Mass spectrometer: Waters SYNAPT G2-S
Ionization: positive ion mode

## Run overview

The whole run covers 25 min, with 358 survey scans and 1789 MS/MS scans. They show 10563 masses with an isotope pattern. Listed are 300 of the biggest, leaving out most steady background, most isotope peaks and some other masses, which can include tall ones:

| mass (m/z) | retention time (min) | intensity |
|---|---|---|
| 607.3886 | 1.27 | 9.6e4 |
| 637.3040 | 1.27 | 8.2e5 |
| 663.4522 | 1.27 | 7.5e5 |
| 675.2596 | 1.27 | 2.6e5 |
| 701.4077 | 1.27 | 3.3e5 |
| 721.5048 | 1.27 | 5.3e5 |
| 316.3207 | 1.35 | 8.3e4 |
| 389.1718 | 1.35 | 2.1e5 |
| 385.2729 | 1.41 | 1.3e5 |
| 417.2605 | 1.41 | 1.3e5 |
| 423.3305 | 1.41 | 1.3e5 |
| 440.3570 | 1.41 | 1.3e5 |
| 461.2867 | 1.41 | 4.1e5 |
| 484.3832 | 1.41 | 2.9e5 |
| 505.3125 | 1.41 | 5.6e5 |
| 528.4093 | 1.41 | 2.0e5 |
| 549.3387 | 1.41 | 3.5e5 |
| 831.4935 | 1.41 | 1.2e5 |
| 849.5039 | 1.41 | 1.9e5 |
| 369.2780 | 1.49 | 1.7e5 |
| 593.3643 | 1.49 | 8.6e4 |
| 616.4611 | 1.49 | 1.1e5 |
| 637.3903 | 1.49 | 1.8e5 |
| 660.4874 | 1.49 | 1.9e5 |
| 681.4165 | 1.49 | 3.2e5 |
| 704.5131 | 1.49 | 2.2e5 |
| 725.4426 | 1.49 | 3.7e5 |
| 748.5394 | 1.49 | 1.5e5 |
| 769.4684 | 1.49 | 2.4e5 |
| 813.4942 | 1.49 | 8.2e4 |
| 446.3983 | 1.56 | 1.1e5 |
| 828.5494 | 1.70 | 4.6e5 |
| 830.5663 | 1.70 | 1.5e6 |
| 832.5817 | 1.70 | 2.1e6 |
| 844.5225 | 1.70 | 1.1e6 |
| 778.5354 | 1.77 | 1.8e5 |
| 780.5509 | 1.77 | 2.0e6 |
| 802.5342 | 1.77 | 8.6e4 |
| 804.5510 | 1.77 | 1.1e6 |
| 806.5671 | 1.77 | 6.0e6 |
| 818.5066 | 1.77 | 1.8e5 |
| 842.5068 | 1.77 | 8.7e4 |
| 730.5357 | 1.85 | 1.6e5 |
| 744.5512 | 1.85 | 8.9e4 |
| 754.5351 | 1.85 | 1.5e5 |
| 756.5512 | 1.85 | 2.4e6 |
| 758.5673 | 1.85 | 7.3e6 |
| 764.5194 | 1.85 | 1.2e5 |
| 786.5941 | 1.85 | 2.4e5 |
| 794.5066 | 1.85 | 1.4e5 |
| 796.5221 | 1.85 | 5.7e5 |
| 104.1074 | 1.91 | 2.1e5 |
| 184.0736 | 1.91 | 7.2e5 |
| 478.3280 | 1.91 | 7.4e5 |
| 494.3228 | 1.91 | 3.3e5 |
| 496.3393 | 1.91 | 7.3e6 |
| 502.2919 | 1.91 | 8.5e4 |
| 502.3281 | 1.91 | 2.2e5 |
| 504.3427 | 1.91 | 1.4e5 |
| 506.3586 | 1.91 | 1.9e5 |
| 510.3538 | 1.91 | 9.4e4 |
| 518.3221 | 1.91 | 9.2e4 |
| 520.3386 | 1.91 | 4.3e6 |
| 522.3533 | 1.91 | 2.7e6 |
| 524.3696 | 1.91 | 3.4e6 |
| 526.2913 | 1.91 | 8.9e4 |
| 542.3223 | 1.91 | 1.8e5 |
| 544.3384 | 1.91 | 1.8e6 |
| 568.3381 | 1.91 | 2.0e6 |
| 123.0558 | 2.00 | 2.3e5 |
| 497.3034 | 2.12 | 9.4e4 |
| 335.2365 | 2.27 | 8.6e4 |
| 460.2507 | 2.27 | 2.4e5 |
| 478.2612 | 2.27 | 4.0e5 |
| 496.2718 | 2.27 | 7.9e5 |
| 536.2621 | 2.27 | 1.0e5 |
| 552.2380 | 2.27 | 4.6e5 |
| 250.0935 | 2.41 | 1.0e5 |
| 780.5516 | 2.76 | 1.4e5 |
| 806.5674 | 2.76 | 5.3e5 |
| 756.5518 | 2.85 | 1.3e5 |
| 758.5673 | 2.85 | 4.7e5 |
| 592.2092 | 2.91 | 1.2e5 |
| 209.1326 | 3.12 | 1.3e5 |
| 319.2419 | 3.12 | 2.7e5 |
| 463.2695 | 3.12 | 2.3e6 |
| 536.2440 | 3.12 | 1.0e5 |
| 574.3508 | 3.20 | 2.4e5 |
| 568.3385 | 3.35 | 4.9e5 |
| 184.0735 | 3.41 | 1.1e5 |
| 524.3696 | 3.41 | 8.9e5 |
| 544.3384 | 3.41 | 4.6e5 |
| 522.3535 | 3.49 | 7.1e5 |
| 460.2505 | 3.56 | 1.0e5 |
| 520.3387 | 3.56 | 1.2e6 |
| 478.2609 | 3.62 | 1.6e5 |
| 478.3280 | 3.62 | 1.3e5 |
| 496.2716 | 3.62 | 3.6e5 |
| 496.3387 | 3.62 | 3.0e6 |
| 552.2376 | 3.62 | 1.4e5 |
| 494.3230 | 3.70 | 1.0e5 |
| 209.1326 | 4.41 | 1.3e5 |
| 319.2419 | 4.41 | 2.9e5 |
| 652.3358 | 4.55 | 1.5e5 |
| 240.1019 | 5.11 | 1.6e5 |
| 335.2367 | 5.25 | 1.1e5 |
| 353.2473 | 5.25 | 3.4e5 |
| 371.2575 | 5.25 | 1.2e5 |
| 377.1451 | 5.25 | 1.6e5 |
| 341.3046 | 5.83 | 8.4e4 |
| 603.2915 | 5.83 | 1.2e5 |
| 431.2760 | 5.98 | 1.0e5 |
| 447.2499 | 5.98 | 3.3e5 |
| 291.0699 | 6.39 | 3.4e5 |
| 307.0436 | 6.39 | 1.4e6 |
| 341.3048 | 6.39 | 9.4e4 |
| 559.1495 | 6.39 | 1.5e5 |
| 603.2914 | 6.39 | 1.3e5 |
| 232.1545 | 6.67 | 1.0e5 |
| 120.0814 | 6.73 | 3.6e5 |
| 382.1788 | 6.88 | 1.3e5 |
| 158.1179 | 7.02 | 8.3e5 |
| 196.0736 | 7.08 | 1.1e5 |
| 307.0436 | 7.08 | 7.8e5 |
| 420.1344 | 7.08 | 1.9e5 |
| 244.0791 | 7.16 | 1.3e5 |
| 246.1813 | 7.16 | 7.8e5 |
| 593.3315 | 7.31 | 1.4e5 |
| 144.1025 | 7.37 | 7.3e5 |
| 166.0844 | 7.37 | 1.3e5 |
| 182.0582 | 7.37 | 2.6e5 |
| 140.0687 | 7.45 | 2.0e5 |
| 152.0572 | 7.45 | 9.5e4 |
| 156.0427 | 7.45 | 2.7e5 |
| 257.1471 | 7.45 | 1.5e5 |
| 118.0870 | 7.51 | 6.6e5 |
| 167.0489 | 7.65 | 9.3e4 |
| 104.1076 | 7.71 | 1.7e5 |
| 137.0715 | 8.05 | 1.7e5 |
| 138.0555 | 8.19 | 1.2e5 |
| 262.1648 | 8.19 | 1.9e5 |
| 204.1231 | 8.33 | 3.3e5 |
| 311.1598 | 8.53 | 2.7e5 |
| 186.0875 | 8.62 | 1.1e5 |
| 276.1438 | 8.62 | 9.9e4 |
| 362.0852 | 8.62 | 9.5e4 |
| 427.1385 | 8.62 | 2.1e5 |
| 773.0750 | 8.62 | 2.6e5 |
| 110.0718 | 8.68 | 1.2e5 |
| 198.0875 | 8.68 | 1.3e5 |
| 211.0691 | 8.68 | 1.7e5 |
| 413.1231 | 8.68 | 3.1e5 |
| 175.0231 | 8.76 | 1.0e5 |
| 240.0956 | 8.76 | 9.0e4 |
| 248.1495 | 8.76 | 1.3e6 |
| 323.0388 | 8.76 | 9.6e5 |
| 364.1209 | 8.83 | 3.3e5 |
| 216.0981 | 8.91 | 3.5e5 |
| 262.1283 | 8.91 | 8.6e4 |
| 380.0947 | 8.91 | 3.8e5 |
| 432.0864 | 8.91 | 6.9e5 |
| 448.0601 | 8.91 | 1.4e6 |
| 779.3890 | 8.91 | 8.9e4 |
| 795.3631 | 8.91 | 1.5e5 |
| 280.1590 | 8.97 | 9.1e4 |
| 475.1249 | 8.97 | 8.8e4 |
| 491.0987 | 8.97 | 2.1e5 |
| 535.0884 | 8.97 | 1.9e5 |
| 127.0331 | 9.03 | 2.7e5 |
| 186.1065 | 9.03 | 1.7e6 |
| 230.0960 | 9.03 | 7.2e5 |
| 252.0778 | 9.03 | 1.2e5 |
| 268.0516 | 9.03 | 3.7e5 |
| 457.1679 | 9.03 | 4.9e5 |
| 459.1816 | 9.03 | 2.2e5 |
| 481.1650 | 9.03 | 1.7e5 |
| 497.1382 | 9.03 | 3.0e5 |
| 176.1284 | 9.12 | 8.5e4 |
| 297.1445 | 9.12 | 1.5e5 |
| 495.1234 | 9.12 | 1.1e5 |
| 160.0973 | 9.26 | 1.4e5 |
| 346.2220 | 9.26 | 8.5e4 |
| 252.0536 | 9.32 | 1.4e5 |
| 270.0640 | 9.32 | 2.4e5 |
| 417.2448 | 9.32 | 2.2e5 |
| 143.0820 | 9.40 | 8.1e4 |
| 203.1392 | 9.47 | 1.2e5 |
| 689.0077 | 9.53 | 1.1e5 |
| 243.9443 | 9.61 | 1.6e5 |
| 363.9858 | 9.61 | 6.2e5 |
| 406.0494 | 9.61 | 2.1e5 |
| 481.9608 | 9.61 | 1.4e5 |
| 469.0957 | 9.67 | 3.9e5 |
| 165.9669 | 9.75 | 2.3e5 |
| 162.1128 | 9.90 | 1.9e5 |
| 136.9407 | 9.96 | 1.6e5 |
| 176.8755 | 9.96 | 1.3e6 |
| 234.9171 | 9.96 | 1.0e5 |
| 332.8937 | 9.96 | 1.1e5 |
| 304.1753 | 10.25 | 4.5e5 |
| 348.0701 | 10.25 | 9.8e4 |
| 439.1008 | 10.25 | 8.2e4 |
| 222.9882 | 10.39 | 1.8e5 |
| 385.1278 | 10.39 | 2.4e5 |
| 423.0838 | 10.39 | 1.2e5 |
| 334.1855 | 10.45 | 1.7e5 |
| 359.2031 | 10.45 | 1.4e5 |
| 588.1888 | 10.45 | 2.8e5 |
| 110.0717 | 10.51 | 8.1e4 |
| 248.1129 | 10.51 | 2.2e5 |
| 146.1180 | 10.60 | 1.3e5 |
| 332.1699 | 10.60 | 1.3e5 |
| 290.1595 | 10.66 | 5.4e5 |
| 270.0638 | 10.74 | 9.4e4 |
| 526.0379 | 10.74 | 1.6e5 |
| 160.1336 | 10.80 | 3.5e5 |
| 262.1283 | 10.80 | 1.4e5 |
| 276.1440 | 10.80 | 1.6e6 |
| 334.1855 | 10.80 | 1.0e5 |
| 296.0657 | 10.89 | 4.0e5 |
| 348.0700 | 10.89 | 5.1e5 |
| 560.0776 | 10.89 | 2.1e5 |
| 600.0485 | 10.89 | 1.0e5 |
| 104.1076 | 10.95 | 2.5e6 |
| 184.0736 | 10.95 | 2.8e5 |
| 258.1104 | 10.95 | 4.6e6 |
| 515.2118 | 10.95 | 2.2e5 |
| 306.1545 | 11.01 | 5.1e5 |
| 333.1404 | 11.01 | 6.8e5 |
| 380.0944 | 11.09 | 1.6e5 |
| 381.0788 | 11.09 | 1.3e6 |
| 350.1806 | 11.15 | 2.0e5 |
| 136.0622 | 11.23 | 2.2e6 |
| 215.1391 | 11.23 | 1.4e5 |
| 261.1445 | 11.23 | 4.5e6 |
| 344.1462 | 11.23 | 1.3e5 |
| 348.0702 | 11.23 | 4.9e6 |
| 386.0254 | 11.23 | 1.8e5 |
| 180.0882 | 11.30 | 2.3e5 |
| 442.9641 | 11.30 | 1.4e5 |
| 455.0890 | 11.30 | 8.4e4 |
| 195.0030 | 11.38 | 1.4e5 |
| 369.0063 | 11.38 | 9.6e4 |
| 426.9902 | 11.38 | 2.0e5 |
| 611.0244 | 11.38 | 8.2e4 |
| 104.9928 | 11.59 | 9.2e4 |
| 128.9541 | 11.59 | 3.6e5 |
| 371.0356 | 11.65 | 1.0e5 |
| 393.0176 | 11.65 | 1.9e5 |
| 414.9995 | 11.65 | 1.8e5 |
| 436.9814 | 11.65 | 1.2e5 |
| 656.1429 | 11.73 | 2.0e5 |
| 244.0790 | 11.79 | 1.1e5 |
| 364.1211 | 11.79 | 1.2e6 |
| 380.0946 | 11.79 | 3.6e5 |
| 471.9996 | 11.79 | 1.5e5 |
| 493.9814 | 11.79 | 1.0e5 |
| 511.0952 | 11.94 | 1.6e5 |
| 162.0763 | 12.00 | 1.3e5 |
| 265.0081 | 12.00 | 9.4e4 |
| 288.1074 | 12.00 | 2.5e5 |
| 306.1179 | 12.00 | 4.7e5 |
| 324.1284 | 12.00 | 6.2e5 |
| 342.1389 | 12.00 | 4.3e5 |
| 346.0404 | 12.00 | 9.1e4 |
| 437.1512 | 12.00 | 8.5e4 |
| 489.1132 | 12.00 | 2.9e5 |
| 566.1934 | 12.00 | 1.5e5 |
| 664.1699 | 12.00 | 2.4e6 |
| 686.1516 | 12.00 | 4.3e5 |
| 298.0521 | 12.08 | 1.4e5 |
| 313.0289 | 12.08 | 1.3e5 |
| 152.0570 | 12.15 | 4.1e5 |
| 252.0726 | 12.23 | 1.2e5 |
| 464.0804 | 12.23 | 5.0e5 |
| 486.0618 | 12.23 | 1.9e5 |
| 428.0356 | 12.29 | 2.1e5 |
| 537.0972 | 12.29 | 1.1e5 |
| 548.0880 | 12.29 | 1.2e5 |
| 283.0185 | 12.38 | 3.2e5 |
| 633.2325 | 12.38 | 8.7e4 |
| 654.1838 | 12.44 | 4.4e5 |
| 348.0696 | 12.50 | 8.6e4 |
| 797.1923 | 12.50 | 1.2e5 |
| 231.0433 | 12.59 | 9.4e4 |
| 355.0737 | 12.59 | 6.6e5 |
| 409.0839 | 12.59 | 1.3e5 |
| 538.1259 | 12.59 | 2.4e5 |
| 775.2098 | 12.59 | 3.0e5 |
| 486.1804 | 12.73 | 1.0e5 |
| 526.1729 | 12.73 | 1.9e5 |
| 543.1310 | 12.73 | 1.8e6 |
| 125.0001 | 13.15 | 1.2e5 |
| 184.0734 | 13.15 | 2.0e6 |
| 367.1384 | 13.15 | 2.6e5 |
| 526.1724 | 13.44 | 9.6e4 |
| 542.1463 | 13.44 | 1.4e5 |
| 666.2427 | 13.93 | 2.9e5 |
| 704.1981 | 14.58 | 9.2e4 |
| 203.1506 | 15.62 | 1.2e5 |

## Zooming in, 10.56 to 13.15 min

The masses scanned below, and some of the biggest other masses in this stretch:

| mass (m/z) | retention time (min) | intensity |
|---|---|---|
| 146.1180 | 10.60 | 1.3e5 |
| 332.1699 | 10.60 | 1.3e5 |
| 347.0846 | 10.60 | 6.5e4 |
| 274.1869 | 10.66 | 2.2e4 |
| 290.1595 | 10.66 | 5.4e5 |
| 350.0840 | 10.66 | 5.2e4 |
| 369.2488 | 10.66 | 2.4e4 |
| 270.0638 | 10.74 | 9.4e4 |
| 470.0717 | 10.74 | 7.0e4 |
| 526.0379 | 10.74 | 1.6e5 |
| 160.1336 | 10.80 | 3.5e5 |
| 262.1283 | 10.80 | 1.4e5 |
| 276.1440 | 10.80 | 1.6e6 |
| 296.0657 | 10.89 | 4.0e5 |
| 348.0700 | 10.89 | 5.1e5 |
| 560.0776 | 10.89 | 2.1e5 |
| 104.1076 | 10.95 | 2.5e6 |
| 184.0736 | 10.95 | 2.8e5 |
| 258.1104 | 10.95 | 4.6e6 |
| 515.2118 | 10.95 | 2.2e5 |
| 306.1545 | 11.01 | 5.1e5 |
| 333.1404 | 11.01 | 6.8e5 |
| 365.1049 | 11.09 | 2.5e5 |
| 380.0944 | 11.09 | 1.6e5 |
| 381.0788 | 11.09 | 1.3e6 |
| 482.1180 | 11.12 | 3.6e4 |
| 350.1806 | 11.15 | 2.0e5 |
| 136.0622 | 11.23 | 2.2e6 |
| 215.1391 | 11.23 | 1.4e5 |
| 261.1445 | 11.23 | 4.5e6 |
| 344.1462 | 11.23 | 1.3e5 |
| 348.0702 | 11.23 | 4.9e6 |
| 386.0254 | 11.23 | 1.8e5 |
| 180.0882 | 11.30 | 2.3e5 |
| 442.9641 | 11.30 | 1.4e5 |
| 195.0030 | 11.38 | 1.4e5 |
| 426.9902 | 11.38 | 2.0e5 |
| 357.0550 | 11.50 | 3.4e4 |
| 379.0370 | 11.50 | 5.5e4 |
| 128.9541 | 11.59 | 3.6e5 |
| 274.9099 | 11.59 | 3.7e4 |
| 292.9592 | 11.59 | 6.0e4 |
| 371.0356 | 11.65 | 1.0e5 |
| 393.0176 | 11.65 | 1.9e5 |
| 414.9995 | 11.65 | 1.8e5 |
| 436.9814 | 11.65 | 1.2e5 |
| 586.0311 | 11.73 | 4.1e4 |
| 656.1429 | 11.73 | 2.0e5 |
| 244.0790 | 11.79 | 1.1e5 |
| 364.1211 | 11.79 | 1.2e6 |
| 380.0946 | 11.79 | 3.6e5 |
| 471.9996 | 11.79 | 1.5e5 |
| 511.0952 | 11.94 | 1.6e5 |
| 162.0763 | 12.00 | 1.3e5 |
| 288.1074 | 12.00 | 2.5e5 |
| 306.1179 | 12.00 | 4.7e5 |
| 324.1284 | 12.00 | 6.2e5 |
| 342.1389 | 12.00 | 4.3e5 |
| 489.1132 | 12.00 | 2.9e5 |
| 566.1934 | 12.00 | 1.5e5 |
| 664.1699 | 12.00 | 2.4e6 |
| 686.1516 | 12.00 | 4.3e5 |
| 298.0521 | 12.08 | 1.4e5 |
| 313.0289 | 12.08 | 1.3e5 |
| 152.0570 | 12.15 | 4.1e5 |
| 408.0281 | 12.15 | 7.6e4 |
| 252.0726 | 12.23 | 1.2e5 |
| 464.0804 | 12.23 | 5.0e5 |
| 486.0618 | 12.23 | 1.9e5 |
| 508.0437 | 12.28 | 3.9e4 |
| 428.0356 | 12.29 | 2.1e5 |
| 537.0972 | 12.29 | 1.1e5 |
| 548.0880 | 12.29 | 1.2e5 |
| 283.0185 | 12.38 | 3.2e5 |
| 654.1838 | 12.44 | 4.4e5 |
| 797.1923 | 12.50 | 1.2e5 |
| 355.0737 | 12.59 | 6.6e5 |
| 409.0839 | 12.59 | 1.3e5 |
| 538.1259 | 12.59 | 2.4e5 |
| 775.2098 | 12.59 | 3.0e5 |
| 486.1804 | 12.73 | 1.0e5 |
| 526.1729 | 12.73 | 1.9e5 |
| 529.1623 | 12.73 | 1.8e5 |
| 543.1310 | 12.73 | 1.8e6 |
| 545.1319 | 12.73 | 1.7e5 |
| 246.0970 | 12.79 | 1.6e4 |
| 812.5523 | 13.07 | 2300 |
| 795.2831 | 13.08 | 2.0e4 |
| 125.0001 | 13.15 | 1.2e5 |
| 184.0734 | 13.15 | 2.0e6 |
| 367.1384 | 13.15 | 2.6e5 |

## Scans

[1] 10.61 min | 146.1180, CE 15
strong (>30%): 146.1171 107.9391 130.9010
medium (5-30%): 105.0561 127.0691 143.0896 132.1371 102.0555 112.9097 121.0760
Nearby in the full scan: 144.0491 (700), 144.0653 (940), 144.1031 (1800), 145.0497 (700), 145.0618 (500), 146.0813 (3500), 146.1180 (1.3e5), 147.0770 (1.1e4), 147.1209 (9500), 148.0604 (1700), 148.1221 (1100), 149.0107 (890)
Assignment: Best ion formula, uncertain: C7H16NO2+. A better scan would help confirm this. Much of the strong signal is not assigned to this ion.

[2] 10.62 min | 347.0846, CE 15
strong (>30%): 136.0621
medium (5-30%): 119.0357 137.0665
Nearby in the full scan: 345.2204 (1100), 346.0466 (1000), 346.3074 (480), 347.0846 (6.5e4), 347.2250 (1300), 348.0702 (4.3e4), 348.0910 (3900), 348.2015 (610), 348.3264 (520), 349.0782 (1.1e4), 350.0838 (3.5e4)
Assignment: [M+H]+ of C10H15N6O6P; a weak lead is NCC1OC(n2cnc3c(N)ncnc32)C(O)C1OP(=O)(O)O or something close to it. Estimated probability 0.51.
Fragment ions: 119.0357 C5H3N4+; 136.0621 C5H6N5+
Possible structures for C10H15N6O6P [M+H]+ (probability): 0.26 NCC1OC(n2cnc3c(N)ncnc32)C(O)C1OP(=O)(O)O; 0.03 Nc1ncnc2c1ncn2C1OC(CO)C(OP(N)(=O)O)C1O (in silico); 0.71 not listed

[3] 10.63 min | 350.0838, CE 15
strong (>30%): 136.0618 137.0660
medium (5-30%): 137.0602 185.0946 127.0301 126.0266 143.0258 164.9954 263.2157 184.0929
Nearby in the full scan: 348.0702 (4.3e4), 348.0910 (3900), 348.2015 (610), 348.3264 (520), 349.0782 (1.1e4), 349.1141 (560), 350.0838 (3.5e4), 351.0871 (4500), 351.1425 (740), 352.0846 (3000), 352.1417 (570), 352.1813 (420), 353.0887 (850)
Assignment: Formula: undetermined. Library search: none.

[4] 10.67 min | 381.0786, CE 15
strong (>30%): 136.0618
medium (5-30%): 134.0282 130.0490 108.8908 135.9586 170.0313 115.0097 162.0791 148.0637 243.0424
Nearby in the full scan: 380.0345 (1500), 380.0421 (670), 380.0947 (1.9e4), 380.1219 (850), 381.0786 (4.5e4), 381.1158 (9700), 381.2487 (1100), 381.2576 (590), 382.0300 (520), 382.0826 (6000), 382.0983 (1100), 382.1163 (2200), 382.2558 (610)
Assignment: Formula: undetermined. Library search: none.

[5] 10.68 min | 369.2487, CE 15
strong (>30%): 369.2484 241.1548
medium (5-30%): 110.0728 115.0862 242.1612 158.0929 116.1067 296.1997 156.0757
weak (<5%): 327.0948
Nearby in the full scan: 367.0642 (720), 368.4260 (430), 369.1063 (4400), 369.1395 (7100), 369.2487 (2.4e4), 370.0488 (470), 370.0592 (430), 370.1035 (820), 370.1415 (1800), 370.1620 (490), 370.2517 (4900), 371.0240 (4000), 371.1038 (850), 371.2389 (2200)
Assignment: Small ions: 158.0929 C6H12N3O2+, 115.0862 C5H11N2O+. Formula candidates: C18H33N4O4+, score 0.40. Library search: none.

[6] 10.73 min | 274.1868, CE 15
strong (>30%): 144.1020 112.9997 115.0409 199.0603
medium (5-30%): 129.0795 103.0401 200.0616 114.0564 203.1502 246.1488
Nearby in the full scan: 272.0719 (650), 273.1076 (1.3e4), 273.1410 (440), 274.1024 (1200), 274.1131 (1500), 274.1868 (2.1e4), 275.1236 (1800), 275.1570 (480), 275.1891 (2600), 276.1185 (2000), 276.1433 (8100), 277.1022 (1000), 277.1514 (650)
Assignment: Formula: undetermined. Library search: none.

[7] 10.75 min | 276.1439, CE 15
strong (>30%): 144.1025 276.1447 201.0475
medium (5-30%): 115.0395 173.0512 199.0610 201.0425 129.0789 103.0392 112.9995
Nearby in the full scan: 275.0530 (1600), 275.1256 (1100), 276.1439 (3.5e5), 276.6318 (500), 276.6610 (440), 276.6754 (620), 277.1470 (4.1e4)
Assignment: A weak lead: CAR 5:1;O2, C12H21NO6, [M+H]+. Estimated probability 0.55.
Fragment ions: 103.0392 C4H7O3+; 115.0395 C5H7O3+; 144.1025 C7H14NO2+; 199.0610 C9H11O5+; 276.1447 C12H22NO6+ (precursor)

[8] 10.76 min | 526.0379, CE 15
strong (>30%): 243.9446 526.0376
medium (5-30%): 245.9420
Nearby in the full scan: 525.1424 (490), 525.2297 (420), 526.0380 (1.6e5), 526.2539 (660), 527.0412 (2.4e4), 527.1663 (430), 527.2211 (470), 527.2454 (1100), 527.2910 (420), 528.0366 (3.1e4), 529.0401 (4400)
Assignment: Likely inorganic or metal-containing ion. Estimated probability 0.80.

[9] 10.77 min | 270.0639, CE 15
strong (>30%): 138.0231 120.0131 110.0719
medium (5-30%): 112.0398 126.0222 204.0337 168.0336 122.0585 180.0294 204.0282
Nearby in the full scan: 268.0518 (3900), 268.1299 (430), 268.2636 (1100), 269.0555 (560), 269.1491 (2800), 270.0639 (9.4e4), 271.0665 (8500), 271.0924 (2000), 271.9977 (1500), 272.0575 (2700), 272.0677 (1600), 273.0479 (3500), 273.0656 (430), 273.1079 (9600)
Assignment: Composition C8H16NO7S+; not identified further. A better scan would help confirm this. Estimated probability 0.95.
Fragment ions: 112.0398 C5H6NO2+; 126.0222 C2H8NO3S+; 138.0231 C3H8NO3S+; 168.0336 C4H10NO4S+; 180.0294 C8H6NO4+; 204.0337 C7H10NO4S+
Possible structures for C8H17NO8S [M+H-H2O]+ (probability): 0.34 O=C(CNCCS(=O)(=O)O)C(O)C(O)C(O)CO; 0.66 not listed

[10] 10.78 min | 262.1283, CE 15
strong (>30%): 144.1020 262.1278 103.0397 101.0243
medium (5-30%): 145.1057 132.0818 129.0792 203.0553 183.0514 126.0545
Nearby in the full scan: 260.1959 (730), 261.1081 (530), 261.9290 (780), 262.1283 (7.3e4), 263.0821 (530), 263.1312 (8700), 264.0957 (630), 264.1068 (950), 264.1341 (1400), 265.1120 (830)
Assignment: Best ion formula, uncertain: C11H20NO6+. Estimated probability 0.80.
Fragment ions: 101.0243 C4H5O3+; 103.0397 C4H7O3+; 126.0545 C6H8NO2+; 132.0818 C9H10N+; 144.1020 C7H14NO2+; 203.0553 C8H11O6+ loss of C3H9N; 262.1278 C11H20NO6+ (precursor)

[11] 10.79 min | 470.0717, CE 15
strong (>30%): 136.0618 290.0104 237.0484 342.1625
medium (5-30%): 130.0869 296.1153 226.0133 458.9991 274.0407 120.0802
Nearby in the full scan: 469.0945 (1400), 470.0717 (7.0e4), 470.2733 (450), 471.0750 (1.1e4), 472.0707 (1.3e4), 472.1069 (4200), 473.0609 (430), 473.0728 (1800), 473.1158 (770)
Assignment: Neutral losses: C6H12O6 to 290.0104. Small ions: 130.0869 C6H12NO2+. Formula: undetermined. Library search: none.

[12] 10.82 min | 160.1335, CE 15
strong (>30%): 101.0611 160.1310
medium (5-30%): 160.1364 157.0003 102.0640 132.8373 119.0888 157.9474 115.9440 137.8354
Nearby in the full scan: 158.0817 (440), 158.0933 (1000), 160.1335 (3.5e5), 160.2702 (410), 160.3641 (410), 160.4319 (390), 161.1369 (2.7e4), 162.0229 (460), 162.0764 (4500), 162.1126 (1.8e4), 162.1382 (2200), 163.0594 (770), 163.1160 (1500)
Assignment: Composition C8H18NO2+; not identified further. A better scan would help confirm this.

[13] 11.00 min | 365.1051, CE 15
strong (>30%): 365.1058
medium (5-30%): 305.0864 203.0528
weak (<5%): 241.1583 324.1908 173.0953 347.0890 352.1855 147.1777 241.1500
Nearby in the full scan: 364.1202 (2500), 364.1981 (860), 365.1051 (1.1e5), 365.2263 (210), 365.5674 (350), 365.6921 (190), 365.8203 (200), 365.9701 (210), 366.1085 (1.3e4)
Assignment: Best ion formula, uncertain: C12H22NaO11+. Estimated probability 0.84.
Fragment ions: 203.0528 C6H12NaO6+; 365.1058 C12H22NaO11+ (precursor)

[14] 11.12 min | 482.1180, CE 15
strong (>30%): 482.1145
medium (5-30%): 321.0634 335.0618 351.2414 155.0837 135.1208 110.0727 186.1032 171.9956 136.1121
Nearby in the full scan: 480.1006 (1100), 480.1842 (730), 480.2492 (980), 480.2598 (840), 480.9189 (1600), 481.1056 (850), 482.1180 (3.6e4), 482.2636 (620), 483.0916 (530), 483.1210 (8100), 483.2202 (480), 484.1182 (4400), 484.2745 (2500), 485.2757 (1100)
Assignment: Small ions: 136.1121 C9H14N+. Formula: undetermined. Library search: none.

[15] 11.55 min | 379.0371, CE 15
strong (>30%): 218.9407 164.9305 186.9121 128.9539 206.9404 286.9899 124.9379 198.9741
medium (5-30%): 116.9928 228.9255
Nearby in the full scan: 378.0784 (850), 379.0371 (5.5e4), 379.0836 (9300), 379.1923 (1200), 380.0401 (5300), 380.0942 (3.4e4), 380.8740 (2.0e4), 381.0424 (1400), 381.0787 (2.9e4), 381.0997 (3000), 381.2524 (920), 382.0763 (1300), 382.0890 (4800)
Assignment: Likely inorganic or metal-containing ion. Estimated probability 0.80.

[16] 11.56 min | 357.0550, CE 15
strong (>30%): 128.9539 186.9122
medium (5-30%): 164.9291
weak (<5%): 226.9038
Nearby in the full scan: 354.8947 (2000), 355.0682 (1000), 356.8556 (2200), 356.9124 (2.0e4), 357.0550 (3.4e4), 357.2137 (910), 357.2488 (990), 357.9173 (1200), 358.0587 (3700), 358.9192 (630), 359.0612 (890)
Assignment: Likely inorganic or metal-containing ion. Estimated probability 0.80.

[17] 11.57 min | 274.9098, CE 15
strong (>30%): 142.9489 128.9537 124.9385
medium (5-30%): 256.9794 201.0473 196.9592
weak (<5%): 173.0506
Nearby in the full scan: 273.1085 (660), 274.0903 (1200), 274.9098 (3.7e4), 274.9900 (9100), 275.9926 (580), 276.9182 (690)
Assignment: Likely inorganic or metal-containing ion. Estimated probability 0.80.

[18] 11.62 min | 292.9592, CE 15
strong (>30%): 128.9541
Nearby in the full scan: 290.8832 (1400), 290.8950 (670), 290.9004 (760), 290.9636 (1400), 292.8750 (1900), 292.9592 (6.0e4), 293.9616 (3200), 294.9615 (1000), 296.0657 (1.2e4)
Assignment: Likely inorganic or metal-containing ion. Estimated probability 0.80.

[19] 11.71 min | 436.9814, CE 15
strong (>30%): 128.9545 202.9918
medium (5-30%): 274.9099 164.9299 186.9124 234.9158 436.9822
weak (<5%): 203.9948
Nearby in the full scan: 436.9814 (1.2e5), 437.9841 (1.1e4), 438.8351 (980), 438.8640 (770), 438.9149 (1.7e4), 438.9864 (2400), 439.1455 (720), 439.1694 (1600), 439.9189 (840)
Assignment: Likely inorganic or metal-containing ion. Estimated probability 0.80.

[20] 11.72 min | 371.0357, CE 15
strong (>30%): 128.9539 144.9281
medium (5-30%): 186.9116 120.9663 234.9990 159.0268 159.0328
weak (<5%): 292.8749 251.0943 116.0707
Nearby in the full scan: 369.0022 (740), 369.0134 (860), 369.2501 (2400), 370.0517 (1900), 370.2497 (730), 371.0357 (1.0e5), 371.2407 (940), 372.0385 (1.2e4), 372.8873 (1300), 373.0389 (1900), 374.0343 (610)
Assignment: Composition C10H13N4NaO8P+; not identified further. A better scan would help confirm this. Much of the strong signal is not assigned to this ion.

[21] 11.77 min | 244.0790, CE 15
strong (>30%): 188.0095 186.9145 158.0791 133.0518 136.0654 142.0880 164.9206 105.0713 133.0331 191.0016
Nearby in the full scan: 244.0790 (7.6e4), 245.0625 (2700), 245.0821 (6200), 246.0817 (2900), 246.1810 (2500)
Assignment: Neutral losses: C3H2O3 to 158.0791. Formula: undetermined. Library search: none.

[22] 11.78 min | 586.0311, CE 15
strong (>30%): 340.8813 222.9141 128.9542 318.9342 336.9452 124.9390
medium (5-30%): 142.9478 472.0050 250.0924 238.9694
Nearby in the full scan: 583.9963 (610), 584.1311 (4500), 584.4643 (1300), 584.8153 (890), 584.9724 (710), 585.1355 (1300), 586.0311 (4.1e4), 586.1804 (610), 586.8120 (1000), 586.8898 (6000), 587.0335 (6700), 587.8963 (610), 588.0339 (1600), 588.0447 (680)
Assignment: Likely inorganic or metal-containing ion. Estimated probability 0.80.

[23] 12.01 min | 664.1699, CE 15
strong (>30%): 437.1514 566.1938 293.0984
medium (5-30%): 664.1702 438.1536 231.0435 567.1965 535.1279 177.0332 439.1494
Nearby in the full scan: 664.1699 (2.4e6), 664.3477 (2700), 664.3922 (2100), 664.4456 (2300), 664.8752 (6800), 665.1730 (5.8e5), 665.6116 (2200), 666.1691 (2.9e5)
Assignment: Neutral losses: H3PO4 to 566.1938, C5H7NO3 to 535.1279. Formula: undetermined. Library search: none.

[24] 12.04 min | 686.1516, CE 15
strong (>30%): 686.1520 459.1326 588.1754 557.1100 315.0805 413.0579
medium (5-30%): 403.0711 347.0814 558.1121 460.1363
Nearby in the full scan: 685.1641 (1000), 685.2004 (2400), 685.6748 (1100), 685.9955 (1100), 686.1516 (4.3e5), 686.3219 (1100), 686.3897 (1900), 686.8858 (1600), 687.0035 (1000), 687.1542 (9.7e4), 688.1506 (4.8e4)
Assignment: Neutral losses: H3PO4 to 588.1754, C5H7NO3 to 557.1100. Formula: undetermined. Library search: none.

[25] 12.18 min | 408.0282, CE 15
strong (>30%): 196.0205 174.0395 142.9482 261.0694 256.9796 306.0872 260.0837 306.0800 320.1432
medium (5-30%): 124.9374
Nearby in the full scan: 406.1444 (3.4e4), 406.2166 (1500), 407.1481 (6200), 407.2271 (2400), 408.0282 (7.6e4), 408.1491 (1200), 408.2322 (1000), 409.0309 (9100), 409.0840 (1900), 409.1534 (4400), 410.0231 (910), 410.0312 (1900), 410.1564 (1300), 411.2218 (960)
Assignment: Formula: undetermined. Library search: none.

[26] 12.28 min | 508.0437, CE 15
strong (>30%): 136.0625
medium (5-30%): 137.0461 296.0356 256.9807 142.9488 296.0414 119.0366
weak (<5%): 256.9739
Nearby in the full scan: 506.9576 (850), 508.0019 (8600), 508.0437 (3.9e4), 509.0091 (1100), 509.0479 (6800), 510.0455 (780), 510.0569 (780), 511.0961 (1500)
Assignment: Small ions: 137.0461 C5H5N4O+. Formula: undetermined. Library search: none.

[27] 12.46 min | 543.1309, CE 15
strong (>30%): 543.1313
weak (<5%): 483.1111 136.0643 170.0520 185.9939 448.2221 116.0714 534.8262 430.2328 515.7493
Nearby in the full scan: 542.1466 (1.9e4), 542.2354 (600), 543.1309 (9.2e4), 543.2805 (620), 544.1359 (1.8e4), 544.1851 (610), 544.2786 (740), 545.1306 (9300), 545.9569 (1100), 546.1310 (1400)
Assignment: Neutral losses: C2H4O2 to 483.1111. Small ions: 116.0714 C5H10NO2+. Formula candidates: C29H26F2KN2O2S+, score 0.14. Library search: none.

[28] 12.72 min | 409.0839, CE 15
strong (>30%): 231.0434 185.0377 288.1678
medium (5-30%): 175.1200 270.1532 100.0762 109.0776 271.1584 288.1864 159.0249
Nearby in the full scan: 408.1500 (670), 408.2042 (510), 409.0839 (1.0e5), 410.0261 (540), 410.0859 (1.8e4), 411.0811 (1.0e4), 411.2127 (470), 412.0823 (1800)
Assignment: Small ions: 100.0762 C5H10NO+. Formula: undetermined. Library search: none.

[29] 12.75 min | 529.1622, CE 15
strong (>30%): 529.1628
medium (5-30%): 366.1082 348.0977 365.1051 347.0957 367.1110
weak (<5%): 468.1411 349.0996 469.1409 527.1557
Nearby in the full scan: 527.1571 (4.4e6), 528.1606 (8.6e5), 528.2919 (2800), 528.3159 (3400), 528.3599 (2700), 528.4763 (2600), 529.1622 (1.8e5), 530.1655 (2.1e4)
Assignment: Best ion formula, uncertain: C18H32NaO16+. The selected precursor is its M+2 isotope peak.

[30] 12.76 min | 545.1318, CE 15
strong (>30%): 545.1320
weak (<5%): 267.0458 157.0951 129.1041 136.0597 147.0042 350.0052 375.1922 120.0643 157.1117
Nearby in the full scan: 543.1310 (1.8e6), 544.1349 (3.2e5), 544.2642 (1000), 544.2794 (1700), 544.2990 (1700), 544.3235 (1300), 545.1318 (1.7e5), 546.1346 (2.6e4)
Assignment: Formula: undetermined. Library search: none.

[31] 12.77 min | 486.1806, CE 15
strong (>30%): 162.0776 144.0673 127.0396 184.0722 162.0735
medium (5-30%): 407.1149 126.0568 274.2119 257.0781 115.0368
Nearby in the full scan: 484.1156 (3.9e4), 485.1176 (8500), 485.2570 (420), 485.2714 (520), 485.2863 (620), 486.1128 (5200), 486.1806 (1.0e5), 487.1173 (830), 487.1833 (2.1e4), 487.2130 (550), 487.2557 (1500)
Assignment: Neutral losses: C12H20O10 to 162.0776. Small ions: 127.0396 C6H7O3+. Formula: undetermined. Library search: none.

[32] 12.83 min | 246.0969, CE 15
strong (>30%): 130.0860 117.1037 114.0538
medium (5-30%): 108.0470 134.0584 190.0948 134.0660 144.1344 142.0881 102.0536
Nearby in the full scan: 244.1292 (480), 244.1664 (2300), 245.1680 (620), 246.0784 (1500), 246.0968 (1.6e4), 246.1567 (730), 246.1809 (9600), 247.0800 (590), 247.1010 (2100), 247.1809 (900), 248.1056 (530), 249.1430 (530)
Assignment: Best ion formula, uncertain: C10H16NO6+. The spectrum may be mixed.

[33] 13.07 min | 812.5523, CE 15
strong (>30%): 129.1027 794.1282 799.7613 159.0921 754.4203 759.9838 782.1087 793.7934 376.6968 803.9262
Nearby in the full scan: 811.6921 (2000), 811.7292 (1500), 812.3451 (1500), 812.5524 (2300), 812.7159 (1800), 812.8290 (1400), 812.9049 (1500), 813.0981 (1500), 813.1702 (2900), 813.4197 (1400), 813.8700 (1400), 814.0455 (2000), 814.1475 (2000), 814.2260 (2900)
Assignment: Small ions: 159.0921 C10H11N2+, 129.1027 C6H13N2O+. Often a marker: 159.0921 (tryptophan immonium); isomers are possible. Formula: undetermined. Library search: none. The spectrum may be mixed.

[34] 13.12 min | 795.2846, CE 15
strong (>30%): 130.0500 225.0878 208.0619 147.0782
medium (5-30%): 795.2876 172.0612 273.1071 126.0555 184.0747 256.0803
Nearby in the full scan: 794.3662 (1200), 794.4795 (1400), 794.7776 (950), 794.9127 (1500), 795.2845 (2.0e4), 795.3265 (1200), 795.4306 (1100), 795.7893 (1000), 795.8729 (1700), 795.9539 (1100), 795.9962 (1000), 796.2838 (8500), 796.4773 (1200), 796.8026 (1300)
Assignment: Small ions: 130.0500 C5H8NO3+, 126.0555 C6H8NO2+. Formula: undetermined. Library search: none. The spectrum may be mixed.

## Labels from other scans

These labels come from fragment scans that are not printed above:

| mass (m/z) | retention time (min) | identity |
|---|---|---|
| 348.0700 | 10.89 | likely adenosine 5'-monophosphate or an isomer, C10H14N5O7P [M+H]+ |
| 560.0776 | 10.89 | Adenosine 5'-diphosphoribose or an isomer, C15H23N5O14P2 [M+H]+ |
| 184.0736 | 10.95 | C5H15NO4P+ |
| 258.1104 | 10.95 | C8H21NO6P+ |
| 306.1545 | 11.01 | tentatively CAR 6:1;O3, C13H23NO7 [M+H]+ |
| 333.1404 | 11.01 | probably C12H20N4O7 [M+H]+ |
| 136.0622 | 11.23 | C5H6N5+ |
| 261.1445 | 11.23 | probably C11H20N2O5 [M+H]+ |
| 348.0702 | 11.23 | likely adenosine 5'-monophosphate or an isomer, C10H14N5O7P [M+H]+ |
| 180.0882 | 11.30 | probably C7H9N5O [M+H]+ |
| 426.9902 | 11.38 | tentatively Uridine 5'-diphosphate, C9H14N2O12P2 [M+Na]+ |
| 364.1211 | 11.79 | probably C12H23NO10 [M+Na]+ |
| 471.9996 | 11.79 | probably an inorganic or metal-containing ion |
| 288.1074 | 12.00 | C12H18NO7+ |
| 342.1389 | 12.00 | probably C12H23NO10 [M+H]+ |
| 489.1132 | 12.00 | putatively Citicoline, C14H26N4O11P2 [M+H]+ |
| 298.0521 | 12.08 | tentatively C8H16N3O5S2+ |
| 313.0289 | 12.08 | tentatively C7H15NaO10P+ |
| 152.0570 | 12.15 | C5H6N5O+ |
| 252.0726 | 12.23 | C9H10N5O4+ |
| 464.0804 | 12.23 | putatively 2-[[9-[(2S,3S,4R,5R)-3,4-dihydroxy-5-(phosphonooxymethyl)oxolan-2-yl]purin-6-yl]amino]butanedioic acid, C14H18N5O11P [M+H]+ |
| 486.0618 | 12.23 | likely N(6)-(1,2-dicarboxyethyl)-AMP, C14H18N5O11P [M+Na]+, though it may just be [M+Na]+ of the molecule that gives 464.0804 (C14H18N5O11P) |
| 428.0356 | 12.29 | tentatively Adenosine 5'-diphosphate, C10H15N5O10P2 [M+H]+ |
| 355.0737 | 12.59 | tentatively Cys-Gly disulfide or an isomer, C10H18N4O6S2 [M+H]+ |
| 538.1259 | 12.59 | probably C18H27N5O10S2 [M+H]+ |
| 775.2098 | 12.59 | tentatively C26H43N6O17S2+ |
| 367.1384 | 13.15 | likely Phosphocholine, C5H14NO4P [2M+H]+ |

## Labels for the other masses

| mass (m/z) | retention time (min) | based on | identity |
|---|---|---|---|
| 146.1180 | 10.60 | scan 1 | tentatively C7H16NO2+ (the spectrum may be mixed) |
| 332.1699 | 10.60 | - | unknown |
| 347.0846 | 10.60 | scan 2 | tentatively NCC1OC(n2cnc3c(N)ncnc32)C(O)C1OP(=O)(O)O or an isomer, C10H15N6O6P [M+H]+ |
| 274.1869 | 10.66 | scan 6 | unknown |
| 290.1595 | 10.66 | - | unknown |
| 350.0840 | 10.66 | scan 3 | unknown |
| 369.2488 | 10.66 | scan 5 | unknown |
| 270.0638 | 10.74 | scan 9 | probably C8H16NO7S+ |
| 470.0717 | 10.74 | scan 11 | unknown |
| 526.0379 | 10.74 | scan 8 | probably an inorganic or metal-containing ion |
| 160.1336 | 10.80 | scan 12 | probably C8H18NO2+ |
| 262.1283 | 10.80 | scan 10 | tentatively C11H20NO6+ |
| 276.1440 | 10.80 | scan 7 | tentatively CAR 5:1;O2, C12H21NO6 [M+H]+ |
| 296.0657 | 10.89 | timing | probably [M+K]+ of the molecule that gives 258.1104 (C8H20NO6P) |
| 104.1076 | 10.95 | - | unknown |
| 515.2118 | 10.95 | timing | probably [2M+H]+ of the molecule that gives 258.1104 (C8H20NO6P) |
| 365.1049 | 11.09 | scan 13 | tentatively C12H22NaO11+ |
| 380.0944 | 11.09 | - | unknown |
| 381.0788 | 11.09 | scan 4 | unknown |
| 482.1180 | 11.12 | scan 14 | unknown |
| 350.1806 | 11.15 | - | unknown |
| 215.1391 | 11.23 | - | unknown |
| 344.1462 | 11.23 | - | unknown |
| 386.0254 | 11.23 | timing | probably [M+K]+ of the molecule that gives 348.0702 (likely adenosine 5'-monophosphate or an isomer) |
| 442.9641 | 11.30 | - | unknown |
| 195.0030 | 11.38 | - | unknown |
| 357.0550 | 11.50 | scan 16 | probably an inorganic or metal-containing ion |
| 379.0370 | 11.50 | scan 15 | probably an inorganic or metal-containing ion |
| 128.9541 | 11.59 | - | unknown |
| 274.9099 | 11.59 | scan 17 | probably an inorganic or metal-containing ion |
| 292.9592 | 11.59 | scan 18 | probably an inorganic or metal-containing ion |
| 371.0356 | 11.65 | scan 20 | probably C10H13N4NaO8P+ (the spectrum may be mixed) |
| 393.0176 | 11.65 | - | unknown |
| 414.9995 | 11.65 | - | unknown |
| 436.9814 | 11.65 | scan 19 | probably an inorganic or metal-containing ion |
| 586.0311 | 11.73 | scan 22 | probably an inorganic or metal-containing ion |
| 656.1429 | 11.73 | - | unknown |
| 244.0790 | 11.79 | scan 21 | unknown |
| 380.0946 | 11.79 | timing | probably [M+K]+ of the molecule that gives 364.1211 (C12H23NO10) |
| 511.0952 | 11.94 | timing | probably [M+Na]+ of the molecule that gives 489.1132 (putatively Citicoline) |
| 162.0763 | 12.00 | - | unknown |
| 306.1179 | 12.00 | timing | probably [M+H-2H2O]+ of the molecule that gives 342.1389 (C12H23NO10) |
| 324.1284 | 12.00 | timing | probably [M+H-H2O]+ of the molecule that gives 342.1389 (C12H23NO10) |
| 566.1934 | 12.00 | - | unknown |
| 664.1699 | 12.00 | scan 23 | unknown |
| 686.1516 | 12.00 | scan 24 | unknown |
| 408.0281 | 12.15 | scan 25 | unknown |
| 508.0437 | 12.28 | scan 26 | unknown |
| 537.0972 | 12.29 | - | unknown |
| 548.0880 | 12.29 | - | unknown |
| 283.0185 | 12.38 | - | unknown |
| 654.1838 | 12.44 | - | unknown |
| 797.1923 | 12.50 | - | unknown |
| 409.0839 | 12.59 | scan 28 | unknown |
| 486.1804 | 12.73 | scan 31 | unknown |
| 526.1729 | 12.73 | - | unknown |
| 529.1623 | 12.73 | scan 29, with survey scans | probably an isotope peak of 527.1570 |
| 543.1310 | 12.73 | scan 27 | unknown |
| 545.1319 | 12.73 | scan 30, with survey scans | probably an isotope peak of 543.1310 |
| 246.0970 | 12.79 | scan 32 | tentatively C10H16NO6+ (the spectrum may be mixed) |
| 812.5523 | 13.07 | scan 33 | unknown |
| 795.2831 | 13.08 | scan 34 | unknown |
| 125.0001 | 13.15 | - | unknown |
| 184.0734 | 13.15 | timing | probably [M+H]+ of the molecule that gives 367.1384 (likely Phosphocholine) |

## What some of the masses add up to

- At 10.95 min, 3 masses probably come from one molecule, C8H20NO6P: 258.1104 [M+H]+, 296.0657 [M+K]+ and 515.2118 [2M+H]+.
- At 11.23 min, 2 masses probably come from one molecule, likely adenosine 5'-monophosphate or an isomer (C10H14N5O7P): 348.0702 [M+H]+ and 386.0254 [M+K]+.
- At 11.79 min, 2 masses probably come from one molecule, C12H23NO10: 364.1211 [M+Na]+ and 380.0946 [M+K]+.
- At 12.00 min, 2 masses probably come from one molecule, putatively Citicoline (C14H26N4O11P2): 489.1132 [M+H]+ and 511.0952 [M+Na]+.
- At 12.00 min, 3 masses probably come from one molecule, C12H23NO10: 342.1389 [M+H]+, 324.1284 [M+H-H2O]+ and 306.1179 [M+H-2H2O]+.
- At 13.15 min, 2 masses probably come from one molecule, likely Phosphocholine (C5H14NO4P): 367.1384 [2M+H]+ and 184.0734 [M+H]+.